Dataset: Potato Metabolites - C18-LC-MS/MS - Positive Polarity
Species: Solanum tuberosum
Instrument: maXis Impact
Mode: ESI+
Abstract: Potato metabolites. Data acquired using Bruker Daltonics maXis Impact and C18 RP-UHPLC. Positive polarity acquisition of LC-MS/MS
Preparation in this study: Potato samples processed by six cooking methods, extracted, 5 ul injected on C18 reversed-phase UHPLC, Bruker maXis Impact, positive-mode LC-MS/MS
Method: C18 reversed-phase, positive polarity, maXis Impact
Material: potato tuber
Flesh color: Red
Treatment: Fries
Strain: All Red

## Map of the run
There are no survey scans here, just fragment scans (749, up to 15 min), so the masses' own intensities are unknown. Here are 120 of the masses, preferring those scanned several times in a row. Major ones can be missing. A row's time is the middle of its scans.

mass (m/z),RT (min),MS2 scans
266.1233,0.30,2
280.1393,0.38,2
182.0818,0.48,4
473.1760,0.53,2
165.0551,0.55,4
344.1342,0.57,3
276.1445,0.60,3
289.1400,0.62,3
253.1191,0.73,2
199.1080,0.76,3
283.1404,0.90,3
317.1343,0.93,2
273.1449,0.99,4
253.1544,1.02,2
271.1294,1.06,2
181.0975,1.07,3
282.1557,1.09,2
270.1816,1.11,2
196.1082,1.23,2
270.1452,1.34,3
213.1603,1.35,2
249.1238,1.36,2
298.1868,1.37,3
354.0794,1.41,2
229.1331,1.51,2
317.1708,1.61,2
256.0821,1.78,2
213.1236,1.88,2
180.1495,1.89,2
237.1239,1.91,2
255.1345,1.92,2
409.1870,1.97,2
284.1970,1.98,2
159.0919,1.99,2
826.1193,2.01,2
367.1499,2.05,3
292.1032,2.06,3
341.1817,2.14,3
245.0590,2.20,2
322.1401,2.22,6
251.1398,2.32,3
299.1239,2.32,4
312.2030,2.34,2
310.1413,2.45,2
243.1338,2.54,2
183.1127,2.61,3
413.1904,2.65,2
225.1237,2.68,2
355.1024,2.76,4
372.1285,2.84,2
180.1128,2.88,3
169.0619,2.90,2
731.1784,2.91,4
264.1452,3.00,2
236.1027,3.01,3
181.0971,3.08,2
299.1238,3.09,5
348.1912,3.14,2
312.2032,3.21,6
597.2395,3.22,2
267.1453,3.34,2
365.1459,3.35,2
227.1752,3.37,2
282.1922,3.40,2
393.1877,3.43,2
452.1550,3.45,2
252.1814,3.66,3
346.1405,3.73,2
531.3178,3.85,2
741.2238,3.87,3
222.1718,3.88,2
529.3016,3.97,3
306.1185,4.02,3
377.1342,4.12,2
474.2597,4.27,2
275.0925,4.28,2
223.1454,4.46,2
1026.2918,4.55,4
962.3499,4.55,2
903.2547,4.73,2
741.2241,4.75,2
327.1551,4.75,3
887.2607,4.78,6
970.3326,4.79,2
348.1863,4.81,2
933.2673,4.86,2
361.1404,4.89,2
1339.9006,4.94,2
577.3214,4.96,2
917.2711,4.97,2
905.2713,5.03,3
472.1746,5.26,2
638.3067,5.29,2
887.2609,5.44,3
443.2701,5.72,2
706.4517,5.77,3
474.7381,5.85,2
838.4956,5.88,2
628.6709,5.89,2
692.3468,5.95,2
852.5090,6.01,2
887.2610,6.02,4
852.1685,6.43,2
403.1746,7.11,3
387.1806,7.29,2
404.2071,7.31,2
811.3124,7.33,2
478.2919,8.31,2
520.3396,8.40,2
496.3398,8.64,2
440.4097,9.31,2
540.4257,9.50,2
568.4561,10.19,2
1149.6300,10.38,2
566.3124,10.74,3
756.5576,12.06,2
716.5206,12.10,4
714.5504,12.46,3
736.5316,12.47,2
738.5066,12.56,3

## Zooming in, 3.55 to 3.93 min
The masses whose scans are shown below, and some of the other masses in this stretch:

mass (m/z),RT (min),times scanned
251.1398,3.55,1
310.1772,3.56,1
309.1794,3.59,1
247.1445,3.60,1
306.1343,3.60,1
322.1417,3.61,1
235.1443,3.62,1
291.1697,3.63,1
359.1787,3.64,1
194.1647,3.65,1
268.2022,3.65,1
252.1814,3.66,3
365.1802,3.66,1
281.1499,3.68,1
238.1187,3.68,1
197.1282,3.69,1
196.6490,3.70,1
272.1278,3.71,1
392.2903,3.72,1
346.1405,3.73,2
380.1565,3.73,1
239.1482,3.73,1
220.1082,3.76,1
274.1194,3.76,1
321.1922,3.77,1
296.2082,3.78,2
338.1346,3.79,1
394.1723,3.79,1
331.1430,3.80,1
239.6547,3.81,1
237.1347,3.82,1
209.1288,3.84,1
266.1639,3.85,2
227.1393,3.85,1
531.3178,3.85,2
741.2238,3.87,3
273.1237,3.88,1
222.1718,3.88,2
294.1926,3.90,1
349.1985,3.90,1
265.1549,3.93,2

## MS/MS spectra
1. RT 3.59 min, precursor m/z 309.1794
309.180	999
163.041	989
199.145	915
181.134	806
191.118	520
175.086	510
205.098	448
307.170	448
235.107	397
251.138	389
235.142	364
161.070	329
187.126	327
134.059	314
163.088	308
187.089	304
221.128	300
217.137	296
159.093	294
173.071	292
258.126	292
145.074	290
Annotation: Ranked ion formulas (unconfirmed): C16H25N2O4+, score 0.10.

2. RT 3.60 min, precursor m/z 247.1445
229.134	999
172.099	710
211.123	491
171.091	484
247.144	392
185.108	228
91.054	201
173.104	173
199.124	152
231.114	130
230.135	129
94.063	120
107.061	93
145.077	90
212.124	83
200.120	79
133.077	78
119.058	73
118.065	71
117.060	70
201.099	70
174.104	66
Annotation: Ion formula C14H19N2O2+; adduct and structure open. Confidence 0.99.
Peaks: 247.144: precursor; 231.114: C13H15N2O2+ loss of CH4; 229.134: C14H17N2O+ loss of H2O; 211.123: C14H15N2+ loss of 2 H2O; 199.124: C13H15N2+ loss of CH4O2; 185.108: C12H13N2+ loss of C2H6O2; 172.099: C11H12N2+•; 171.091: C11H11N2+ loss of C3H8O2; 145.077: C9H9N2+ loss of C5H10O2; 118.065: C8H8N+ loss of C6H11NO2; 107.061: C6H7N2+ loss of C8H12O2; 91.054: C7H7+ loss of C7H12N2O2

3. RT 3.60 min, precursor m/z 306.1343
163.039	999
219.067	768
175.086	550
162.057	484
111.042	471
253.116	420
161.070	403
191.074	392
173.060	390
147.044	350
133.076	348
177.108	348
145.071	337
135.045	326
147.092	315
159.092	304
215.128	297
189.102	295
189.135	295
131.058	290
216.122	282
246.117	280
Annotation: Likely formula C16H19NO5 ([M+H]+, ion C16H20NO5+). Some main peaks are unassigned, so the spectrum may be mixed.

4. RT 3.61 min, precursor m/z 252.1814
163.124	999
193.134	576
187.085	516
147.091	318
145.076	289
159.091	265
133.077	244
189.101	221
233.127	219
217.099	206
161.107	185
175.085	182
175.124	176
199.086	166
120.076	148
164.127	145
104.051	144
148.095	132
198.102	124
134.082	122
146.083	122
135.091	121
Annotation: Likely formula C12H21N5O ([M+H]+, ion C12H22N5O+). A better scan would help confirm this. Confidence 0.86.
Peaks: 193.134: C11H17N2O+ loss of CH5N3; 175.124: C11H15N2+ loss of CH7N3O; 163.124: C10H15N2+ loss of C2H7N3O; 161.107: C10H13N2+ loss of C2H9N3O; 159.091: C10H11N2+; 147.091: C9H11N2+ loss of C3H11N3O; 146.083: C9H10N2+•; 145.076: C9H9N2+; 135.091: C8H11N2+ loss of C4H11N3O; 133.077: C8H9N2+ loss of C4H13N3O

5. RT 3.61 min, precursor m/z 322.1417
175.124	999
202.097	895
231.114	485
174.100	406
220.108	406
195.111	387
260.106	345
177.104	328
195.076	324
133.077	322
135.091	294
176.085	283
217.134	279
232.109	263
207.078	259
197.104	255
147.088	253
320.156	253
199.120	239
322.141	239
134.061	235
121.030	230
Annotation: Likely formula C15H19N3O5 ([M+H]+, ion C15H20N3O5+). A better scan would help confirm this. Confidence 0.70.
Peaks: 322.141: precursor; 232.109: C12H14N3O2+ loss of C3H6O3; 231.114: C13H15N2O2+ loss of C2H5NO3; 220.108: C11H14N3O2+ loss of C4H6O3; 217.134: C13H17N2O+ loss of C2H3NO4; 207.078: C13H9N3+•; 202.097: C11H12N3O+ loss of C4H8O4; 197.104: C10H15NO3+•; 195.076: C9H11N2O3+ loss of C6H9NO2; 177.104: C10H13N2O+ loss of C5H7NO4; 175.124: C11H15N2+ loss of C4H5NO5; 135.091: C8H11N2+ loss of C7H9NO5; 134.061: C8H8NO+ loss of C7H12N2O4; 133.077: C8H9N2+ loss of C7H11NO5; 121.030: C7H5O2+

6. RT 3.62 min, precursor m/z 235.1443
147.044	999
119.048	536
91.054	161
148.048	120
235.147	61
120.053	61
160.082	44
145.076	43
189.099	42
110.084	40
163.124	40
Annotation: Tentative: Coumaroyl putrescin (C13H18N2O2, [M+H]+), NCCCCNC(=O)C=Cc1ccc(O)cc1, or a close isomer. Class: Phenylpropanoids and polyketides > Cinnamic acids and derivatives.
Peaks: 235.147: precursor; 147.044: C9H7O2+ loss of C4H12N2; 119.048: C8H7O+ loss of C5H12N2O; 91.054: C7H7+ loss of C6H12N2O2

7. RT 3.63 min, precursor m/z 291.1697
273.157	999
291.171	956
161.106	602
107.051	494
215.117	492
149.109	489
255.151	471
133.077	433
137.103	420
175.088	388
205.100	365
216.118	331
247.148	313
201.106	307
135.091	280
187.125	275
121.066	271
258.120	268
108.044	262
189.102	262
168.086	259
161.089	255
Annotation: Fragments with one fitting formula: 135.091 C8H11N2+.

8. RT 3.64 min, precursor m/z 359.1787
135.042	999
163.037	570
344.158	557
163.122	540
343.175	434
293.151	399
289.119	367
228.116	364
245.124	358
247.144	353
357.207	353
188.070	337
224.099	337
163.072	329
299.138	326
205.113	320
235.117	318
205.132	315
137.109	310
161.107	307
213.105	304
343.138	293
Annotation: Unknown.

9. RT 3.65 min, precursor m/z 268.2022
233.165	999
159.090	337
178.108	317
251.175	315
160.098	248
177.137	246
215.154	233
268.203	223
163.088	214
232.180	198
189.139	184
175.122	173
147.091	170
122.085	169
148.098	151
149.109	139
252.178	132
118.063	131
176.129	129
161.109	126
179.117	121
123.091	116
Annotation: Precursor loses NH3 to 251.175, H2O + NH3 to 233.165, 2 H2O to 232.180.

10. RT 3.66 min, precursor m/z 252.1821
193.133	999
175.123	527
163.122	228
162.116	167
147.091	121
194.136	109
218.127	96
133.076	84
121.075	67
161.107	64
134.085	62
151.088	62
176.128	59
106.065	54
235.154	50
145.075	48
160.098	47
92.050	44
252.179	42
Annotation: Likely formula C12H21N5O ([M+H]+, ion C12H22N5O+). Confidence 0.91.
Peaks: 235.154: C12H19N4O+ loss of NH3; 193.133: C11H17N2O+ loss of CH5N3; 175.123: C11H15N2+ loss of CH7N3O; 163.122: C10H15N2+ loss of C2H7N3O; 162.116: C10H14N2+•; 161.107: C10H13N2+ loss of C2H9N3O; 147.091: C9H11N2+ loss of C3H11N3O; 145.075: C9H9N2+; 133.076: C8H9N2+ loss of C4H13N3O; 121.075: C7H9N2+ loss of C5H13N3O; 106.065: C7H8N+ loss of C5H14N4O; 92.050: C6H6N+ loss of C6H16N4O

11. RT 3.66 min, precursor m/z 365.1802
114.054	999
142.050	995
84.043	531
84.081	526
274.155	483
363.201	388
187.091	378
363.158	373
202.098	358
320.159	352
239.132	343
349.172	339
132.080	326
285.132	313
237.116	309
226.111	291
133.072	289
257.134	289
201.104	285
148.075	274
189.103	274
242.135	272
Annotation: Precursor loses CH3NO to 320.159. Fragments with one fitting formula: 142.050 C6H8NO3+, 84.081 C5H10N+.

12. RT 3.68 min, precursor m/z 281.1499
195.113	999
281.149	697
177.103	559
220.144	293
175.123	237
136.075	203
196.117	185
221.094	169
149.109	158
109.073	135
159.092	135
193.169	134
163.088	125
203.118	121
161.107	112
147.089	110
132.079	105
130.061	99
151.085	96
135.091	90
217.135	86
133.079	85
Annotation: Ion formula probably C14H21N2O4+. Confidence 0.65.
Peaks: 281.149: precursor; 217.135: C13H17N2O+ loss of CH2O2 + H2O; 203.118: C12H15N2O+ loss of C2H6O3; 195.113: C10H15N2O2+ loss of C4H6O2; 193.169: C12H21N2+ loss of C2O4; 177.103: C10H13N2O+ loss of C4H8O3; 175.123: C11H15N2+ loss of C3H6O4; 163.088: C9H11N2O+ loss of C5H10O3; 161.107: C10H13N2+ loss of C4H8O4; 159.092: C10H11N2+ loss of C4H10O4; 151.085: C8H11N2O+ loss of C6H10O3; 136.075: C8H10NO+ loss of C6H11NO3; 135.091: C8H11N2+ loss of C6H10O4

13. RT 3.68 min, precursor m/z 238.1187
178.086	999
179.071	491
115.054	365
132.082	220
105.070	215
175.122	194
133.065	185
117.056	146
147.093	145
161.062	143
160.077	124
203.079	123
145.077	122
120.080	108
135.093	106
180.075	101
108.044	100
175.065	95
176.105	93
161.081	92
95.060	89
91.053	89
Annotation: Ranked ion formulas (unconfirmed): C11H16N3O3+, score 0.37. Fragments with one fitting formula: 132.082 C9H10N+, 115.054 C9H7+, 105.070 C8H9+, 95.060 C5H7N2+.

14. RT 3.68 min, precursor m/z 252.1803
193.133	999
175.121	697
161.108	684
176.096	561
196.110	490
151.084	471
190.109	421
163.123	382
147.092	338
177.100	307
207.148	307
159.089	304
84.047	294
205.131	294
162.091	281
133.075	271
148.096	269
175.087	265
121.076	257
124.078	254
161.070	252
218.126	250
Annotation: Likely formula C12H21N5O ([M+H]+, ion C12H22N5O+). A better scan would help confirm this. Confidence 0.85.
Peaks: 205.131: C10H15N5+•; 193.133: C11H17N2O+ loss of CH5N3; 190.109: C9H12N5+; 177.100: C8H11N5+•; 176.096: C10H12N2O+•; 163.123: C10H15N2+ loss of C2H7N3O; 162.091: C10H12NO+ loss of C2H10N4; 161.108: C10H13N2+ loss of C2H9N3O; 151.084: C6H9N5+•; 147.092: C9H11N2+ loss of C3H11N3O; 133.075: C8H9N2+ loss of C4H13N3O; 121.076: C7H9N2+ loss of C5H13N3O

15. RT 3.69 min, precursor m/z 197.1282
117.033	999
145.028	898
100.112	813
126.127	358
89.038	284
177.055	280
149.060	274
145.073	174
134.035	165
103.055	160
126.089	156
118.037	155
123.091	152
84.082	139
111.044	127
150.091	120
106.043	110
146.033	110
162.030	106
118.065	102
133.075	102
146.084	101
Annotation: Ion formula probably C10H17N2O2+. A better scan would help confirm this. Some main peaks are unassigned, so the spectrum may be mixed.

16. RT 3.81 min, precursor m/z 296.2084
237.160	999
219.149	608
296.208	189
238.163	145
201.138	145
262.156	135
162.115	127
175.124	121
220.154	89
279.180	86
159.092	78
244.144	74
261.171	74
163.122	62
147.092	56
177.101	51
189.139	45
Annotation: Ion formula probably C14H26N5O2+. Confidence 0.51.
Peaks: 296.208: precursor; 279.180: C14H23N4O2+ loss of NH3; 261.171: C14H21N4O+ loss of H2O + NH3; 237.160: C13H21N2O2+ loss of CH5N3; 219.149: C13H19N2O+ loss of CH7N3O; 201.138: C13H17N2+; 189.139: C12H17N2+ loss of C2H9N3O2; 175.124: C11H15N2+ loss of C3H11N3O2; 163.122: C10H15N2+ loss of C4H11N3O2; 162.115: C10H14N2+•; 159.092: C10H11N2+; 147.092: C9H11N2+ loss of C5H15N3O2

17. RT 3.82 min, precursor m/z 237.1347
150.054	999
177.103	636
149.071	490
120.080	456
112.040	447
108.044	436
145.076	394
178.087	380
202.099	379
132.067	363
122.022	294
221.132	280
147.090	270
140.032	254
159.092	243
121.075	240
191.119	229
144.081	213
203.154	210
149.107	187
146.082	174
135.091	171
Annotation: Ion formula probably C11H17N4O2+. This ion alone may not settle the call. Confidence 0.73.
Peaks: 178.087: C10H12NO2+ loss of CH5N3; 177.103: C10H13N2O+ loss of CH4N2O; 159.092: C10H11N2+ loss of CH6N2O2; 150.054: C8H8NO2+ loss of C3H9N3; 149.107: C9H13N2+ loss of C2H4N2O2; 149.071: C8H9N2O+ loss of C3H8N2O; 145.076: C9H9N2+ loss of C2H8N2O2; 144.081: C10H10N+ loss of CH7N3O2; 140.032: C4H4N4O2+•; 135.091: C8H11N2+ loss of C3H6N2O2; 122.022: C4H2N4O+•; 121.075: C7H9N2+ loss of C4H8N2O2; 120.080: C8H10N+ loss of C3H7N3O2; 112.040: C5H6NO2+ loss of C6H11N3; 108.044: C6H6NO+ loss of C5H11N3O

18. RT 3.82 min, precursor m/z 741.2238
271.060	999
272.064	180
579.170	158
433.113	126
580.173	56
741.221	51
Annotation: Ion formula C33H41O19+; adduct and structure open. Confidence 1.00. Likely class: Flavonoids.
Peaks: 741.221: precursor; 579.170: C27H31O14+ loss of C6H10O5; 433.113: C21H21O10+; 271.060: C15H11O5+
Ranked candidates: Pelargonidin 3-robinobioside-5-glucoside, CC1OC(OCC2OC(Oc3cc4c(OC5OC(CO)C(O)C(O)C5O)cc(O)cc4[o+]c3-c3ccc(O)cc3)C(O)C(O)C2O)C(O)C(O)C1O as [M]+ (0.15); CC1OC(OC2C(Oc3cc(O)c4c(=O)cc(-c5ccc(OC6OC(CO)C(O)C(O)C6O)cc5)oc4c3)OC(CO)C(O)C2O)C(O)C(O)C1O as [M+H]+ (0.06); CC1OC(OCC2OC(Oc3cc4c(O)cc(OC5OC(CO)C(O)C(O)C5O)cc4[o+]c3-c3ccc(O)cc3)C(O)C(O)C2O)C(O)C(O)C1O as [M]+ (0.03); none of these (0.76)

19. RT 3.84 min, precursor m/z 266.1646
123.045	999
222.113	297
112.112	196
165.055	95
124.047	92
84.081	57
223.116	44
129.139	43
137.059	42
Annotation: Fragments with one fitting formula: 112.112 C7H14N+, 84.081 C5H10N+.

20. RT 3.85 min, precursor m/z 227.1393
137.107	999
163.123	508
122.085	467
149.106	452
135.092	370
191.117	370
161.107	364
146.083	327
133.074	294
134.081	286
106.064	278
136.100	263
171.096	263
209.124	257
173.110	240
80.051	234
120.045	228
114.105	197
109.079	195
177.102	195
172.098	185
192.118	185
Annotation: Ion formula probably C11H19N2O3+. Confidence 0.60.
Peaks: 191.117: C11H15N2O+ loss of 2 H2O; 177.102: C10H13N2O+; 172.098: C8H14NO3+ loss of C3H5N; 163.123: C10H15N2+ loss of CH2O2 + H2O; 161.107: C10H13N2+; 146.083: C9H10N2+•; 137.107: C8H13N2+ loss of C3H6O3; 136.100: C8H12N2+•; 135.092: C8H11N2+ loss of C3H8O3; 134.081: C5H12NO3+ loss of C6H7N; 120.045: C7H6NO+; 106.064: C7H8N+ loss of C4H11NO3

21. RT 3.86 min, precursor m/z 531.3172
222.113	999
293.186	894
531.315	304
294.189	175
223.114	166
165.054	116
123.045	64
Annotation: [M+H]+ of C28H42N4O6, probably Kukoamine A, O=C(CCc1ccc(O)c(O)c1)NCCCNCCCCNCCCNC(=O)CCc1ccc(O)c(O)c1. Confidence 0.79. Likely class: Phenols.
Peaks: 531.315: precursor; 293.186: C16H25N2O3+; 222.113: C12H16NO3+; 165.054: C9H9O3+; 123.045: C7H7O2+
Ranked candidates for C28H42N4O6 [M+H]+: Kukoamine A, O=C(CCc1ccc(O)c(O)c1)NCCCNCCCCNCCCNC(=O)CCc1ccc(O)c(O)c1 (0.79); Kukoamine B, NCCCN(CCCCNCCCNC(=O)CCc1ccc(O)c(O)c1)C(=O)CCc1ccc(O)c(O)c1 (0.14); none of these (0.07)

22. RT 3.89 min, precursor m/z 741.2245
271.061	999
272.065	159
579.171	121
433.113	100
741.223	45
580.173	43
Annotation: Ion formula C33H41O19+; adduct and structure open. Confidence 1.00. Likely class: Flavonoids.
Peaks: 741.223: precursor; 579.171: C27H31O14+ loss of C6H10O5; 433.113: C21H21O10+; 271.061: C15H11O5+
Ranked candidates: Pelargonidin 3-robinobioside-5-glucoside, CC1OC(OCC2OC(Oc3cc4c(OC5OC(CO)C(O)C(O)C5O)cc(O)cc4[o+]c3-c3ccc(O)cc3)C(O)C(O)C2O)C(O)C(O)C1O as [M]+ (0.15); CC1OC(OC2C(Oc3cc(O)c4c(=O)cc(-c5ccc(OC6OC(CO)C(O)C(O)C6O)cc5)oc4c3)OC(CO)C(O)C2O)C(O)C(O)C1O as [M+H]+ (0.06); CC1OC(OCC2OC(Oc3cc4c(O)cc(OC5OC(CO)C(O)C(O)C5O)cc4[o+]c3-c3ccc(O)cc3)C(O)C(O)C2O)C(O)C(O)C1O as [M]+ (0.03); none of these (0.76)

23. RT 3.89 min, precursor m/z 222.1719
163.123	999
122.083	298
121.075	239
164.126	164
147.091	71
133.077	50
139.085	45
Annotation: Likely formula C11H19N5 ([M+H]+, ion C11H20N5+). Confidence 0.95.
Peaks: 163.123: C10H15N2+ loss of CH5N3; 147.091: C9H11N2+ loss of C2H9N3; 133.077: C8H9N2+ loss of C3H11N3; 122.083: C7H10N2+•; 121.075: C7H9N2+ loss of C4H11N3

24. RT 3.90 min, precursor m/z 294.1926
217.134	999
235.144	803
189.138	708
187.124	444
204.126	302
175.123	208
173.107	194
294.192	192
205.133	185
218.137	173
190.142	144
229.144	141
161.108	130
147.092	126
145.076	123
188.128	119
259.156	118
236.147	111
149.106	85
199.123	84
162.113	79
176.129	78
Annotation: Ranked ion formulas (unconfirmed): C14H24N5O2+, score 0.75. Top candidate: [M+H]+ of C14H23N5O2. Assuming C14H24N5O2+: assigned product ions: 259.156 C14H19N4O+, 235.144 C13H19N2O2+, 229.144 C13H17N4+, 217.134 C13H17N2O+, 205.133 C12H17N2O+, 199.123 C13H15N2+, 189.138 C12H17N2+, 187.124 C12H15N2+, 175.123 C11H15N2+, 173.107 C11H13N2+, 161.108 C10H13N2+, 149.106 C9H13N2+, 147.092 C9H11N2+, 145.076 C9H9N2+. Precursor loses H2O + NH3 to 259.156.

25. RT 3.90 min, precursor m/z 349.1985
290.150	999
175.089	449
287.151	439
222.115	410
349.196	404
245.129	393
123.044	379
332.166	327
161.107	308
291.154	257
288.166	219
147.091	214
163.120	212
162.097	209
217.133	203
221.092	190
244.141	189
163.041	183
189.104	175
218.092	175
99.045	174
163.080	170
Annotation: Fragments with one fitting formula: 147.091 C9H11N2+, 99.045 C5H7O2+.

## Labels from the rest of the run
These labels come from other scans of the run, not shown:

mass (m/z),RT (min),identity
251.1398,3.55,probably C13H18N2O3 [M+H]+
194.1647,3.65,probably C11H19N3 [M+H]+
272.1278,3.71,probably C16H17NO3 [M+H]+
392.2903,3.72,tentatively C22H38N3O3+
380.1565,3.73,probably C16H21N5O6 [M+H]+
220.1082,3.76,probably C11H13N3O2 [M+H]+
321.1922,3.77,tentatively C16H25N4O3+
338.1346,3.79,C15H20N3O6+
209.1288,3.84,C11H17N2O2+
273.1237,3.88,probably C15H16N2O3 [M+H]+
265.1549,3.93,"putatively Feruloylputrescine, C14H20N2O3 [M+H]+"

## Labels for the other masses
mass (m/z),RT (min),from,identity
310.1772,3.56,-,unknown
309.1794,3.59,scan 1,unknown
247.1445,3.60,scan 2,C14H19N2O2+
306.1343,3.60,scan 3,probably C16H19NO5 [M+H]+ (the spectrum may be mixed)
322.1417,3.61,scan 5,probably C15H19N3O5 [M+H]+
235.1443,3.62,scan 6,"tentatively Coumaroyl putrescin or an isomer, C13H18N2O2 [M+H]+"
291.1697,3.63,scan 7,unknown
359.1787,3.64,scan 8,unknown
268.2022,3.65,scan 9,unknown
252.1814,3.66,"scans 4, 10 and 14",probably C12H21N5O [M+H]+
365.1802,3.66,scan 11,unknown
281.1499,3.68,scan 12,tentatively C14H21N2O4+
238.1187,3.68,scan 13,unknown
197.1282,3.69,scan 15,tentatively C10H17N2O2+ (the spectrum may be mixed)
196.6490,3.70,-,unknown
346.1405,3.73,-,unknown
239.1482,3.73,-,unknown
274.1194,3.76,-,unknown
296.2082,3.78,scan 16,tentatively C14H26N5O2+
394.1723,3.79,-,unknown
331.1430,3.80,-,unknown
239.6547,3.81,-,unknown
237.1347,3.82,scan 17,tentatively C11H17N4O2+
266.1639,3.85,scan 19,unknown
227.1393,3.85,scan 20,tentatively C11H19N2O3+
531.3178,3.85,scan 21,"likely Kukoamine A, C28H42N4O6 [M+H]+"
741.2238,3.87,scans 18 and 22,C33H41O19+
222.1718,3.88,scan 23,probably C11H19N5 [M+H]+
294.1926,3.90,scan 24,unknown
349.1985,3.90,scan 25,unknown